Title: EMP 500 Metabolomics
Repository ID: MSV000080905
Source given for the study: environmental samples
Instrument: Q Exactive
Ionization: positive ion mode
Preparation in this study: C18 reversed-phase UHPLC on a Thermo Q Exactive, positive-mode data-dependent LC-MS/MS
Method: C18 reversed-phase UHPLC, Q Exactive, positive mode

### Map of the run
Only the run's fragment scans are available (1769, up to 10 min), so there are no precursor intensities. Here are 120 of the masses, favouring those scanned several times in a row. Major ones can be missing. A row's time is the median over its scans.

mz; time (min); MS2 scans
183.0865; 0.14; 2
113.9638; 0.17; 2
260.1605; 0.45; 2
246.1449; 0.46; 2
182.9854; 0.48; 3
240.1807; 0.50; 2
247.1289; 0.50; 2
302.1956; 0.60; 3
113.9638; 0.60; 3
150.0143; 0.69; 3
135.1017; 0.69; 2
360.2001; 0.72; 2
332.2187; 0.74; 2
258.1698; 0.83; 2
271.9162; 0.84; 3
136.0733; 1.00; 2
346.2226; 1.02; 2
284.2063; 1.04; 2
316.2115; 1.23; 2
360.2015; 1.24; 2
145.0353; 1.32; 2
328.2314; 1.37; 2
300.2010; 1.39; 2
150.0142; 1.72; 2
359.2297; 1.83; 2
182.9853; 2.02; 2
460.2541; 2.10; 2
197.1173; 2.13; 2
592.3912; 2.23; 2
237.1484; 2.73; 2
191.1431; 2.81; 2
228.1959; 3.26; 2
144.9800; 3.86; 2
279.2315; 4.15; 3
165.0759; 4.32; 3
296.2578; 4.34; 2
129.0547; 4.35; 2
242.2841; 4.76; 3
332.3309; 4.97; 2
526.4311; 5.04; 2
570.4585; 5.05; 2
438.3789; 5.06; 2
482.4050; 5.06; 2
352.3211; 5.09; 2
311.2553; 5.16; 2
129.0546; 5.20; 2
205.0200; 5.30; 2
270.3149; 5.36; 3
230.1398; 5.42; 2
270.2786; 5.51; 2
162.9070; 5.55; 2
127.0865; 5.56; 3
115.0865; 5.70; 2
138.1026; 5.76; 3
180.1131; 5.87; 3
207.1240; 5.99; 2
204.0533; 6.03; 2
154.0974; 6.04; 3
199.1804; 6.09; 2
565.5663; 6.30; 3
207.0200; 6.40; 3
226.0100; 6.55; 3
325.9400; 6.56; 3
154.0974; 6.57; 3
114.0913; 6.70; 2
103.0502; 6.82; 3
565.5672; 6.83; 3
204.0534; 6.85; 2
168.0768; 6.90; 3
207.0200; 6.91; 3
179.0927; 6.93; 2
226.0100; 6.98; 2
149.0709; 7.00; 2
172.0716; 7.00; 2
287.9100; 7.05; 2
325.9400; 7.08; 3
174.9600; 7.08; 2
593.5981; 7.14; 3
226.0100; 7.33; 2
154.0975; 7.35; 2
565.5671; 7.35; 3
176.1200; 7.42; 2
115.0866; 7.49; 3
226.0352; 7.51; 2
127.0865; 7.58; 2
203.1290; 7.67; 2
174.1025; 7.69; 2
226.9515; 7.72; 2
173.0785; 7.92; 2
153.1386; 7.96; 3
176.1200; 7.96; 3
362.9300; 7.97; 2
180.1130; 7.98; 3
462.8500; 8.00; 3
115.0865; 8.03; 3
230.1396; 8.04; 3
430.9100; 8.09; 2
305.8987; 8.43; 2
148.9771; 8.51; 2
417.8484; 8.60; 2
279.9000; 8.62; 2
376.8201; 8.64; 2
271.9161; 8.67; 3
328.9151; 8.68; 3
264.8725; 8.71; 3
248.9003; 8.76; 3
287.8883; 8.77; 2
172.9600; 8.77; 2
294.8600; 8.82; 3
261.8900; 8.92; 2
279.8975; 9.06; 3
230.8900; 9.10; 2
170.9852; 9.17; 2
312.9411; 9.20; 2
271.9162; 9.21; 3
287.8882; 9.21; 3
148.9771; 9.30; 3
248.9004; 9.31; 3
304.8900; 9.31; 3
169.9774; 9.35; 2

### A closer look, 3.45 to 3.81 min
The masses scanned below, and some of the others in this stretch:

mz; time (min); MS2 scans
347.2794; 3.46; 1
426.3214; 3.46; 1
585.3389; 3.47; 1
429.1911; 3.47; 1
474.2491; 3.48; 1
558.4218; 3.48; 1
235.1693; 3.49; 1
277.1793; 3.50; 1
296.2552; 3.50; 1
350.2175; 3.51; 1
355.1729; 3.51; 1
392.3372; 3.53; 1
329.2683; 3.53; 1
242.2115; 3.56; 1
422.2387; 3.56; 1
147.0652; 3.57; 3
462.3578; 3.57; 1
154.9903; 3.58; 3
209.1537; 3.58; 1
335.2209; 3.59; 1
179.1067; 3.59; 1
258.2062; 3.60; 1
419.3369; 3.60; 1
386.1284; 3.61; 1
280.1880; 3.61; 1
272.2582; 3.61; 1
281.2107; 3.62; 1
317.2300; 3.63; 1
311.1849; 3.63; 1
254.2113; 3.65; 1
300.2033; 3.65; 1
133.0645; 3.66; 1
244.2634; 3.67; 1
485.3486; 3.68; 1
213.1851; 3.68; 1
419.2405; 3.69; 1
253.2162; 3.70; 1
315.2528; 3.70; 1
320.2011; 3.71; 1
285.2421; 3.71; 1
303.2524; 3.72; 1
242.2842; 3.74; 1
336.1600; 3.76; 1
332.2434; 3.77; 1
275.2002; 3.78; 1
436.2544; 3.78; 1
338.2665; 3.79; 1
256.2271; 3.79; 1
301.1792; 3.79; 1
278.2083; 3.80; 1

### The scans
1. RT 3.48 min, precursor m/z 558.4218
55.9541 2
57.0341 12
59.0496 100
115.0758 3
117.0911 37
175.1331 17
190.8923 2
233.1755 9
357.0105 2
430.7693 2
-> PPG (9), CC(O)COC(C)COC(C)COC(C)COC(C)COC(C)COC(C)COC(C)COC(C)CO; C27H56O10, [M+NH4]+. No standard was run. (p = 0.97). Class: Organooxygen compounds.
Chance of each structure for C27H56O10 [M+NH4]+: 0.97 PPG (9), CC(O)COC(C)COC(C)COC(C)COC(C)COC(C)COC(C)COC(C)COC(C)CO | 0.03 other
Annotated peaks: 233.1755 C12H25O4+ | 175.1331 C9H19O3+ | 117.0911 C6H13O2+ | 59.0496 C3H7O+ | 57.0341 C3H5O+

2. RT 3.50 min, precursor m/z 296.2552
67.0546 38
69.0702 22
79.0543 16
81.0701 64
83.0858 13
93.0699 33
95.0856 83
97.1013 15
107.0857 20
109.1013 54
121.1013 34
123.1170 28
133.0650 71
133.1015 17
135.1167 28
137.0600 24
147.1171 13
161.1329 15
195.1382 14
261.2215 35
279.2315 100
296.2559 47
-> Fragments with one fitting formula: 95.0856 C7H11+, 93.0699 C7H9+, 83.0858 C6H11+, 81.0701 C6H9+, 79.0543 C6H7+, 69.0702 C5H9+, 67.0546 C5H7+.

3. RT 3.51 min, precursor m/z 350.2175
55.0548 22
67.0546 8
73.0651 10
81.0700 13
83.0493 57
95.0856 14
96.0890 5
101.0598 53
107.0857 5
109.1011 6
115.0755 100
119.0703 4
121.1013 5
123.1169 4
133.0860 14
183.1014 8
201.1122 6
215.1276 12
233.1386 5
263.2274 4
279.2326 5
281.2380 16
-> Ion C16H32NO7+, likely [M+NH4]+ of C16H28O7; structure open. (p = 0.96).
Annotated peaks: 233.1386 C11H21O5+ | 215.1276 C11H19O4+ | 201.1122 C10H17O4+ | 183.1014 C10H15O3+ | 133.0860 C6H13O3+ | 123.1169 C9H15+ | 121.1013 C9H13+ | 115.0755 C6H11O2+ | 109.1011 C8H13+ | 107.0857 C8H11+ | 101.0598 C5H9O2+ | 95.0856 C7H11+ | 83.0493 C5H7O+ | 81.0700 C6H9+ | 73.0651 C4H9O+ | 67.0546 C5H7+ | 55.0548 C4H7+

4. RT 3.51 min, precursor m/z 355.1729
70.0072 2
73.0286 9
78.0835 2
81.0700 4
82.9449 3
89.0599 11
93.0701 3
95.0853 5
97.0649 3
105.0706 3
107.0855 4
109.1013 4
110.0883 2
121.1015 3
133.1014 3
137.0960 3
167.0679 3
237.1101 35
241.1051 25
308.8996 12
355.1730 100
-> Appears at about the same time as scan 3, and together they fit one molecule, C16H28O7, as [M+NH4]+ there and [M+Na]+ here. The ion is then C16H28NaO7+.
Annotated peaks: 355.1730 C16H28NaO7+ (precursor) | 241.1051 C10H18NaO5+ | 237.1101 C11H18NaO4+ | 167.0679 C7H12NaO3+ | 137.0960 C9H13O+ | 133.1014 C10H13+ | 121.1015 C9H13+ | 109.1013 C8H13+ | 107.0855 C8H11+ | 105.0706 C8H9+ | 97.0649 C6H9O+ | 95.0853 C7H11+ | 93.0701 C7H9+ | 89.0599 C4H9O2+ | 81.0700 C6H9+ | 73.0286 C3H5O2+

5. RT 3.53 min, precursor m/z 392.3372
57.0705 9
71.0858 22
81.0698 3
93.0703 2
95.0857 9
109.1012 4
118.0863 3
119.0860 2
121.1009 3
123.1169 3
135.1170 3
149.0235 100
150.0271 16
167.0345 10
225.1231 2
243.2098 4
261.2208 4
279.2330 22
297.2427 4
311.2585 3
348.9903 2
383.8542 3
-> Fragments with one fitting formula: 95.0857 C7H11+, 71.0858 C5H11+, 57.0705 C4H9+.

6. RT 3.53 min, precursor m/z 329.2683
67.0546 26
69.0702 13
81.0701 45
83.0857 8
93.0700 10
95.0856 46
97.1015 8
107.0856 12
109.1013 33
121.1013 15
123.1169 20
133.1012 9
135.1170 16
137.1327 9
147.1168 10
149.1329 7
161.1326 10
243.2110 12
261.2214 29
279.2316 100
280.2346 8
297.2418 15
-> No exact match. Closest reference: FA 18:1;O methyl ester ([M+H-H2O]+ 295.2632), shifted by +34.0055 (+H2O2). Ion formula C19H37O4+. Suggests two hydroxyls across a double bond. Treat the relationship as a lead only.
Annotated peaks: 297.2418 C18H33O3+ loss of CH4O | 279.2316 C18H31O2+ | 161.1326 C12H17+ | 149.1329 C11H17+ | 147.1168 C11H15+ | 137.1327 C10H17+ | 135.1170 C10H15+ | 133.1012 C10H13+ | 123.1169 C9H15+ | 121.1013 C9H13+ | 109.1013 C8H13+ | 107.0856 C8H11+ | 97.1015 C7H13+ | 95.0856 C7H11+ | 93.0700 C7H9+ | 83.0857 C6H11+ | 81.0701 C6H9+ | 69.0702 C5H9+ | 67.0546 C5H7+

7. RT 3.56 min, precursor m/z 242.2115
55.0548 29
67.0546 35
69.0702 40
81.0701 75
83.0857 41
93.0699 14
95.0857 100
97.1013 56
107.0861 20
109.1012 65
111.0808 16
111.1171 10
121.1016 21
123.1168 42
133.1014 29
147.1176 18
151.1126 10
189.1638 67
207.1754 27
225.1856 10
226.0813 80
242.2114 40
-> Composition C14H28NO2+; not identified further. (p = 0.99).
Annotated peaks: 242.2114 C14H28NO2+ (precursor) | 225.1856 C14H25O2+ loss of NH3 | 207.1754 C14H23O+ loss of H2O + NH3 | 189.1638 C14H21+ loss of 2 H2O + NH3 | 147.1176 C11H15+ | 133.1014 C10H13+ | 123.1168 C9H15+ | 121.1016 C9H13+ | 111.1171 C8H15+ | 111.0808 C7H11O+ | 109.1012 C8H13+ | 107.0861 C8H11+ | 97.1013 C7H13+ | 95.0857 C7H11+ | 93.0699 C7H9+ | 83.0857 C6H11+ | 81.0701 C6H9+ | 69.0702 C5H9+ | 67.0546 C5H7+ | 55.0548 C4H7+

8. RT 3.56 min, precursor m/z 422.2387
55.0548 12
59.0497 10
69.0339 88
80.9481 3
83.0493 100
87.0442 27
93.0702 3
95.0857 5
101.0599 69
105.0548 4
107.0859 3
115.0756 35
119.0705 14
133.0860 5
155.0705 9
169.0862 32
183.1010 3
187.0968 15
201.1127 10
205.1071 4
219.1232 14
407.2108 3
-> Ion C19H36NO9+, likely [M+NH4]+ of C19H32O9; structure open. (p = 0.97). Class: Carboxylic acids and derivatives.
Annotated peaks: 219.1232 C10H19O5+ | 201.1127 C10H17O4+ | 187.0968 C9H15O4+ | 169.0862 C9H13O3+ | 155.0705 C8H11O3+ | 133.0860 C6H13O3+ | 119.0705 C5H11O3+ | 115.0756 C6H11O2+ | 105.0548 C4H9O3+ | 101.0599 C5H9O2+ | 95.0857 C7H11+ | 87.0442 C4H7O2+ | 83.0493 C5H7O+ | 69.0339 C4H5O+ | 59.0497 C3H7O+ | 55.0548 C4H7+

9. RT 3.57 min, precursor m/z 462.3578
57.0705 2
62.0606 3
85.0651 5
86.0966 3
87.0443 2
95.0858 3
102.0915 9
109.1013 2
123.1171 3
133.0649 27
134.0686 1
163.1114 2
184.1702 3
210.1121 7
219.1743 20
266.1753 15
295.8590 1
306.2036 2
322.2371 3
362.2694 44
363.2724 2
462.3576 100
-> Ion C28H48NO4+, likely [M+H]+ of C28H47NO4; structure open. (p = 0.97).
Chance of each structure for C28H47NO4 [M+H]+: 0.18 CC(C)(C)c1cc(CCC(=O)OCCN2C(C)(C)CC(O)CC2(C)C)cc(C(C)(C)C)c1O (in silico) | 0.06 CC(C)(C)c1cc(CCC(=O)OC2CC(C)(C)N(CCO)C(C)(C)C2)cc(C(C)(C)C)c1O | 0.05 CCCCc1cc(CCC(=O)OCCN2C(C)(C)CC(O)CC2(C)C)cc(CCCC)c1O | 0.71 other
Annotated peaks: 462.3576 C28H48NO4+ (precursor) | 362.2694 C22H36NO3+ | 322.2371 C19H32NO3+ | 266.1753 C15H24NO3+ | 219.1743 C15H23O+ | 210.1121 C11H16NO3+ | 184.1702 C11H22NO+ | 133.0649 C9H9O+ | 123.1171 C9H15+ | 102.0915 C5H12NO+ | 95.0858 C7H11+ | 86.0966 C5H12N+ | 85.0651 C5H9O+ | 62.0606 C2H8NO+ | 57.0705 C4H9+

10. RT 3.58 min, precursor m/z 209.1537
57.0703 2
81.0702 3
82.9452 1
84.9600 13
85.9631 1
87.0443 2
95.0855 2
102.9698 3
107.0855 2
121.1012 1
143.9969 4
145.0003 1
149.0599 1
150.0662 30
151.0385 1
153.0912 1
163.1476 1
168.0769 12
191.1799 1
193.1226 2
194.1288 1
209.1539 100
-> Composition C13H21O2+; not identified further. A better scan would help confirm this.

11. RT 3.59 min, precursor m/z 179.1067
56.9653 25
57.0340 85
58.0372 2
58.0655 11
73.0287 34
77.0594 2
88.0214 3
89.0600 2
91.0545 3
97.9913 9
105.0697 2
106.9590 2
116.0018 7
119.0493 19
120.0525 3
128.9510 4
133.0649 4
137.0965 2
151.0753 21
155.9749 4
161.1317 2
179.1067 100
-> Ion C11H15O2+, likely [M+H]+ of C11H14O2; structure open. (p = 0.85).
Chance of each structure for C11H14O2 [M+H]+: 0.10 1-(4-ethoxyphenyl)propan-1-one, CCOc1ccc(C(=O)CC)cc1 | 0.90 other
Annotated peaks: 179.1067 C11H15O2+ (precursor) | 151.0753 C9H11O2+ loss of C2H4 | 133.0649 C9H9O+ loss of C2H6O | 119.0493 C8H7O+ loss of C3H8O | 73.0287 C3H5O2+ | 57.0340 C3H5O+

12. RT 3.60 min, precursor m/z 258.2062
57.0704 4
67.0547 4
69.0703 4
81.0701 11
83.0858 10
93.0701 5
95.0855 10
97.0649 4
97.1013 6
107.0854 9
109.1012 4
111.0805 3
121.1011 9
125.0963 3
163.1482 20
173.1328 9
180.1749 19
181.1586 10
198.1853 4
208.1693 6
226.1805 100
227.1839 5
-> Ion C14H28NO3+, likely [M+H]+ of C14H27NO3; structure open. (p = 0.99). Class: Fatty Acyls.
Chance of each structure for C14H27NO3 [M+H]+: 0.09 COC(=O)CCCCCCCCCCCC(N)=O (in silico) | 0.03 14-amino-14-oxotetradecanoic acid, NC(=O)CCCCCCCCCCCCC(=O)O (in silico) | 0.88 other
Annotated peaks: 226.1805 C13H24NO2+ loss of CH4O | 208.1693 C13H22NO+ | 198.1853 C12H24NO+ loss of C2H4O2 | 181.1586 C12H21O+ loss of C2H7NO2 | 180.1749 C12H22N+ loss of C2H6O3 | 173.1328 C13H17+ | 163.1482 C12H19+ | 121.1011 C9H13+ | 107.0854 C8H11+ | 97.1013 C7H13+ | 95.0855 C7H11+ | 93.0701 C7H9+ | 83.0858 C6H11+ | 81.0701 C6H9+ | 69.0703 C5H9+

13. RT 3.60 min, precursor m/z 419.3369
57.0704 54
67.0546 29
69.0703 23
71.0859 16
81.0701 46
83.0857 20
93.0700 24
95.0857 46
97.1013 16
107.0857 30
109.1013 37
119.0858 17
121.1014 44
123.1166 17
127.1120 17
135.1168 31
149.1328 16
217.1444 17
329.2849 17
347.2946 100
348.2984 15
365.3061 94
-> Ion formula probably C23H47O6+. Another ion of the same compound would help confirm this. (p = 0.69).
Annotated peaks: 365.3061 C23H41O3+ loss of 3 H2O | 347.2946 C23H39O2+ | 329.2849 C23H37O+ | 217.1444 C11H21O4+ | 149.1328 C11H17+ | 135.1168 C10H15+ | 127.1120 C8H15O+ | 123.1166 C9H15+ | 121.1014 C9H13+ | 119.0858 C9H11+ | 109.1013 C8H13+ | 107.0857 C8H11+ | 97.1013 C7H13+ | 95.0857 C7H11+ | 93.0700 C7H9+ | 83.0857 C6H11+ | 81.0701 C6H9+ | 71.0859 C5H11+ | 69.0703 C5H9+ | 67.0546 C5H7+ | 57.0704 C4H9+

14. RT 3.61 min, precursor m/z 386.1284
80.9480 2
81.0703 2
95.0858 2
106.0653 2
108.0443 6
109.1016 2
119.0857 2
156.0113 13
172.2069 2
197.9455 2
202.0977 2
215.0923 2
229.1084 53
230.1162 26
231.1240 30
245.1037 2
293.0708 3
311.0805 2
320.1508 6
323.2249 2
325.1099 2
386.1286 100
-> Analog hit: Sulfapyrazole | Cc1cc(NS(=O)(=O)c2ccc(N)cc2)n(-c2ccccc2)n1 | [M+H]+ | delta +57.0215 | +C2H3NO. Ion C18H20N5O3S+, neutral C18H19N5O3S. The formula is firmer than the structure.
Annotated peaks: 386.1286 C18H20N5O3S+ (precursor) | 293.0708 C12H13N4O3S+ loss of C6H7N | 231.1240 C12H15N4O+ | 230.1162 C12H14N4O+• | 229.1084 C12H13N4O+ | 215.0923 C11H11N4O+ | 202.0977 C11H12N3O+ | 156.0113 C6H6NO2S+ | 108.0443 C6H6NO+ | 106.0653 C7H8N+

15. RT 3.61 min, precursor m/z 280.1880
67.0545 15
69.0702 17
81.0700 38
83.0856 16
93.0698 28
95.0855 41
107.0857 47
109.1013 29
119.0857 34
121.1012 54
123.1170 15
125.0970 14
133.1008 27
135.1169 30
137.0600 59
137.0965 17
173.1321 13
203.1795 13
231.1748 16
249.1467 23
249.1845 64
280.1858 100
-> Comes out with scan 12, and the two masses fit one molecule, C14H27NO3, as [M+H]+ there and [M+Na]+ here. Going by this scan only: Losses from the precursor: CH5N to 249.1467. Fragments with one fitting formula: 125.0970 C8H13O+, 123.1170 C9H15+, 109.1013 C8H13+, 95.0855 C7H11+, 83.0856 C6H11+, 81.0700 C6H9+, 69.0702 C5H9+, 67.0545 C5H7+.

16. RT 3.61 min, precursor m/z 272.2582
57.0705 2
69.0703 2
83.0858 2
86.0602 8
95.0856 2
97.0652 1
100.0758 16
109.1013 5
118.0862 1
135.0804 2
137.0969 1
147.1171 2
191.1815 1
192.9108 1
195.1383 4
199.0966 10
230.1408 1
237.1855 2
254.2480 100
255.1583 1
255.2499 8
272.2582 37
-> Ion C16H34NO2+, likely [M+H]+ of C16H33NO2; structure open. (p = 0.79).
Chance of each structure for C16H33NO2 [M+H]+: 0.11 CCCCCCCCCCCCN1CCOC(O)C1 (in silico) | 0.89 other
Annotated peaks: 272.2582 C16H34NO2+ (precursor) | 254.2480 C16H32NO+ loss of H2O | 109.1013 C8H13+ | 100.0758 C5H10NO+ | 86.0602 C4H8NO+

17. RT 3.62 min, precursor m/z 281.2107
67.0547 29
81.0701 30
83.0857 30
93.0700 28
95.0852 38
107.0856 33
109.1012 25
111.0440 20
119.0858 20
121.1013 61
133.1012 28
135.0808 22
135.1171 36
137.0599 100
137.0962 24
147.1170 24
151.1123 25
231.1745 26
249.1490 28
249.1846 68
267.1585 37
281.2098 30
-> Composition C17H29O3+; not identified further. (p = 0.99).
Annotated peaks: 281.2098 C17H29O3+ (precursor) | 249.1846 C16H25O2+ loss of CH4O | 231.1745 C16H23O+ | 151.1123 C10H15O+ | 147.1170 C11H15+ | 137.0962 C9H13O+ | 137.0599 C8H9O2+ | 135.1171 C10H15+ | 135.0808 C9H11O+ | 133.1012 C10H13+ | 121.1013 C9H13+ | 119.0858 C9H11+ | 111.0440 C6H7O2+ | 109.1012 C8H13+ | 107.0856 C8H11+ | 95.0852 C7H11+ | 93.0700 C7H9+ | 83.0857 C6H11+ | 81.0701 C6H9+ | 67.0547 C5H7+

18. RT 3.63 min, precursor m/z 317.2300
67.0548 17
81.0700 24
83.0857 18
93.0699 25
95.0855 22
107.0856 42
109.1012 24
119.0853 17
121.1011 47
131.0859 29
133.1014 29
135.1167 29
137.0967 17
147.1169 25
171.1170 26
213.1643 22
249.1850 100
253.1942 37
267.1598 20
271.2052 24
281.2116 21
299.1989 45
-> Ion C17H33O5+, likely [M+H]+ of C17H32O5; structure open. (p = 0.94).
Annotated peaks: 281.2116 C17H29O3+ loss of 2 H2O | 249.1850 C16H25O2+ | 213.1643 C16H21+ | 171.1170 C13H15+ | 147.1169 C11H15+ | 137.0967 C9H13O+ | 135.1167 C10H15+ | 133.1014 C10H13+ | 131.0859 C10H11+ | 121.1011 C9H13+ | 119.0853 C9H11+ | 109.1012 C8H13+ | 107.0856 C8H11+ | 95.0855 C7H11+ | 93.0699 C7H9+ | 83.0857 C6H11+ | 81.0700 C6H9+ | 67.0548 C5H7+

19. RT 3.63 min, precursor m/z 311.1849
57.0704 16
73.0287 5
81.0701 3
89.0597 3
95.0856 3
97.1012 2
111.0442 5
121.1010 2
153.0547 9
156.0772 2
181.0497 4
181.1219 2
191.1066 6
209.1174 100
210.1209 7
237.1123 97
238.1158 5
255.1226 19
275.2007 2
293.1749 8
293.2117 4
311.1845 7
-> Ion C17H27O5+, likely [M+H]+ of C17H26O5; structure open. (p = 0.88).
Annotated peaks: 311.1845 C17H27O5+ (precursor) | 293.1749 C17H25O4+ loss of H2O | 255.1226 C13H19O5+ loss of C4H8 | 237.1123 C13H17O4+ loss of C4H10O | 209.1174 C12H17O3+ | 191.1066 C12H15O2+ | 153.0547 C8H9O3+ | 111.0442 C6H7O2+ | 73.0287 C3H5O2+ | 57.0704 C4H9+

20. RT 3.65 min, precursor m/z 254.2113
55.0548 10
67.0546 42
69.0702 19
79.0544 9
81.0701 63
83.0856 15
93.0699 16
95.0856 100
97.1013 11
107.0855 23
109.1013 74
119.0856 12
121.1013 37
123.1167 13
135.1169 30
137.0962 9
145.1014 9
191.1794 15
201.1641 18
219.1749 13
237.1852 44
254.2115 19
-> Composition C15H28NO2+; not identified further. (p = 1.00).
Annotated peaks: 254.2115 C15H28NO2+ (precursor) | 237.1852 C15H25O2+ loss of NH3 | 219.1749 C15H23O+ loss of H2O + NH3 | 201.1641 C15H21+ loss of 2 H2O + NH3 | 191.1794 C14H23+ loss of CH5NO2 | 137.0962 C9H13O+ | 135.1169 C10H15+ | 123.1167 C9H15+ | 121.1013 C9H13+ | 119.0856 C9H11+ | 109.1013 C8H13+ | 107.0855 C8H11+ | 97.1013 C7H13+ | 95.0856 C7H11+ | 93.0699 C7H9+ | 83.0856 C6H11+ | 81.0701 C6H9+ | 79.0544 C6H7+ | 69.0702 C5H9+ | 67.0546 C5H7+ | 55.0548 C4H7+

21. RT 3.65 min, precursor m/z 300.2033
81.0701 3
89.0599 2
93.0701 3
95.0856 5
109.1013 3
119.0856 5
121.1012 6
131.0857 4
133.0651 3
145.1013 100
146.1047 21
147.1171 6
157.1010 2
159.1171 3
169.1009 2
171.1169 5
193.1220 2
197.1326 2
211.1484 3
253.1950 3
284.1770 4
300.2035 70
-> Ion formula probably C13H26N5O3+. The call may need more than this one scan. (p = 0.68).
Annotated peaks: 300.2035 C13H26N5O3+ (precursor) | 131.0857 C10H11+ | 121.1012 C9H13+ | 119.0856 C9H11+ | 95.0856 C7H11+

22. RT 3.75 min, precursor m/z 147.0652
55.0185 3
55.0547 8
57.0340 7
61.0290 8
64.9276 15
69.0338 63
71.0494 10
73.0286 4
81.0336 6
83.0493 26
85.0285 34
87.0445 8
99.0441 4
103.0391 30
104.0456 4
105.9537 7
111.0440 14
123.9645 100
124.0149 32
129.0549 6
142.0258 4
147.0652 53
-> Composition C6H11O4+; not identified further. (p = 1.00).
Chance of each structure: 0.21 Isosorbide, OC1COC2C(O)COC12 as [M+H]+ | 0.08 1,5-anhydro-glucitol, OCC1OCC(O)C(O)C1O as [M+H-H2O]+ | 0.07 Arabino-2-deoxyhexose, OCC1OC(O)CC(O)C1O as [M+H-H2O]+ | 0.05 2-[(1R)-1,2-dihydroxyethyl]oxolane-3,4-diol, OCC(O)C1OCC(O)C1O as [M+H-H2O]+ | 0.03 5-[(1R)-1,2-dihydroxyethyl]oxolane-2,4-diol, OCC(O)C1OC(O)CC1O as [M+H-H2O]+ | 0.56 other
Annotated peaks: 147.0652 C6H11O4+ (precursor) | 129.0549 C6H9O3+ loss of H2O | 111.0440 C6H7O2+ loss of 2 H2O | 103.0391 C4H7O3+ loss of C2H4O | 99.0441 C5H7O2+ loss of CH4O2 | 87.0445 C4H7O2+ loss of C2H4O2 | 85.0285 C4H5O2+ loss of C2H6O2 | 83.0493 C5H7O+ loss of CH2O2 + H2O | 81.0336 C5H5O+ | 71.0494 C4H7O+ loss of C2H4O3 | 69.0338 C4H5O+ loss of C2H6O3 | 61.0290 C2H5O2+ loss of C4H6O2 | 57.0340 C3H5O+ loss of C3H6O3 | 55.0547 C4H7+ loss of C2H4O4

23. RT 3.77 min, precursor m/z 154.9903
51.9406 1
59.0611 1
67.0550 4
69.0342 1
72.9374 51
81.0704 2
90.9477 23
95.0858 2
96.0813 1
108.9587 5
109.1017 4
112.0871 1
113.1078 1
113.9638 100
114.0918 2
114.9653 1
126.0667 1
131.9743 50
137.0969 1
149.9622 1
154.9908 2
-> Likely inorganic or metal-containing ion. (p = 0.80)

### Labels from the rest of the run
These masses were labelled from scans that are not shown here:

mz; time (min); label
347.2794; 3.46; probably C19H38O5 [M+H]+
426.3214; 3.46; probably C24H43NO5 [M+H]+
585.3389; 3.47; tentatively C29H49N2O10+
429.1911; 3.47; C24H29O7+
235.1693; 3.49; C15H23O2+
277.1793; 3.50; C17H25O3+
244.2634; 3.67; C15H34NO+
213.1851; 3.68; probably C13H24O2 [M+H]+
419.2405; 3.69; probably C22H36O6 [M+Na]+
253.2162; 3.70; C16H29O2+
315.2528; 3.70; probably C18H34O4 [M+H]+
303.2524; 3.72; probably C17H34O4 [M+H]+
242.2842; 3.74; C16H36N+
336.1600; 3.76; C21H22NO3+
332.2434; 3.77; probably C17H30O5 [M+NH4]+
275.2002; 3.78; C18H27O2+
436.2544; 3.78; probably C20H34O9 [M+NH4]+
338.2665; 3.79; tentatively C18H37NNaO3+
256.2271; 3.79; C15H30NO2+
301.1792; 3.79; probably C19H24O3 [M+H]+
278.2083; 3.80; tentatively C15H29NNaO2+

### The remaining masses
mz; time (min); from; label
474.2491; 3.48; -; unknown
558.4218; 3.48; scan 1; PPG (9), C27H56O10 [M+NH4]+, usually a lab contaminant
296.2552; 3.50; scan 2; unknown
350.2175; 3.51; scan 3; probably C16H28O7 [M+NH4]+
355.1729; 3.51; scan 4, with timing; probably [M+Na]+ of the molecule that gives 350.2175 (C16H28O7)
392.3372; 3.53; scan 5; unknown
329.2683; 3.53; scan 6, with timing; probably [M+H-H2O]+ of the molecule that gives 347.2794 (C19H38O5)
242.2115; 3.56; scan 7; C14H28NO2+
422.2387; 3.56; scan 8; probably C19H32O9 [M+NH4]+
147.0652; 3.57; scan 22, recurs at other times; C6H11O4+ (perhaps background, or a peak's tail)
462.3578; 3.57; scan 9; probably C28H47NO4 [M+H]+
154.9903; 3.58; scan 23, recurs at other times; probably an inorganic or metal-containing ion (perhaps background, or a peak's tail)
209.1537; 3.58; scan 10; probably C13H21O2+
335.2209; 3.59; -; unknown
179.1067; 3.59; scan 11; probably C11H14O2 [M+H]+
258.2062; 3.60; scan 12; probably C14H27NO3 [M+H]+
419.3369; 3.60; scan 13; tentatively C23H47O6+
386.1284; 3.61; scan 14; probably C18H19N5O3S [M+H]+
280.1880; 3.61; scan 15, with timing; probably [M+Na]+ of the molecule that gives 258.2062 (C14H27NO3)
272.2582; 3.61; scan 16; probably C16H33NO2 [M+H]+
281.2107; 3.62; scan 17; C17H29O3+
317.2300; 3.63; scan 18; probably C17H32O5 [M+H]+
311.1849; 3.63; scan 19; probably C17H26O5 [M+H]+
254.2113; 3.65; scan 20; C15H28NO2+
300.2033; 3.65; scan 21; tentatively C13H26N5O3+
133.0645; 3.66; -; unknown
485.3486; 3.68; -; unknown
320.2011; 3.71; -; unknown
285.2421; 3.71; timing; probably [M+H-H2O]+ of the molecule that gives 303.2524 (C17H34O4)

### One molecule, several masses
- At 3.46 min, 2 masses probably come from one molecule, C19H38O5: 347.2794 [M+H]+ and 329.2683 [M+H-H2O]+.
- At 3.51 min, 2 masses probably come from one molecule, C16H28O7: 350.2175 [M+NH4]+ and 355.1729 [M+Na]+.
- At 3.60 min, 2 masses probably come from one molecule, C14H27NO3: 258.2062 [M+H]+ and 280.1880 [M+Na]+.
- At 3.72 min, 2 masses probably come from one molecule, C17H34O4: 303.2524 [M+H]+ and 285.2421 [M+H-H2O]+.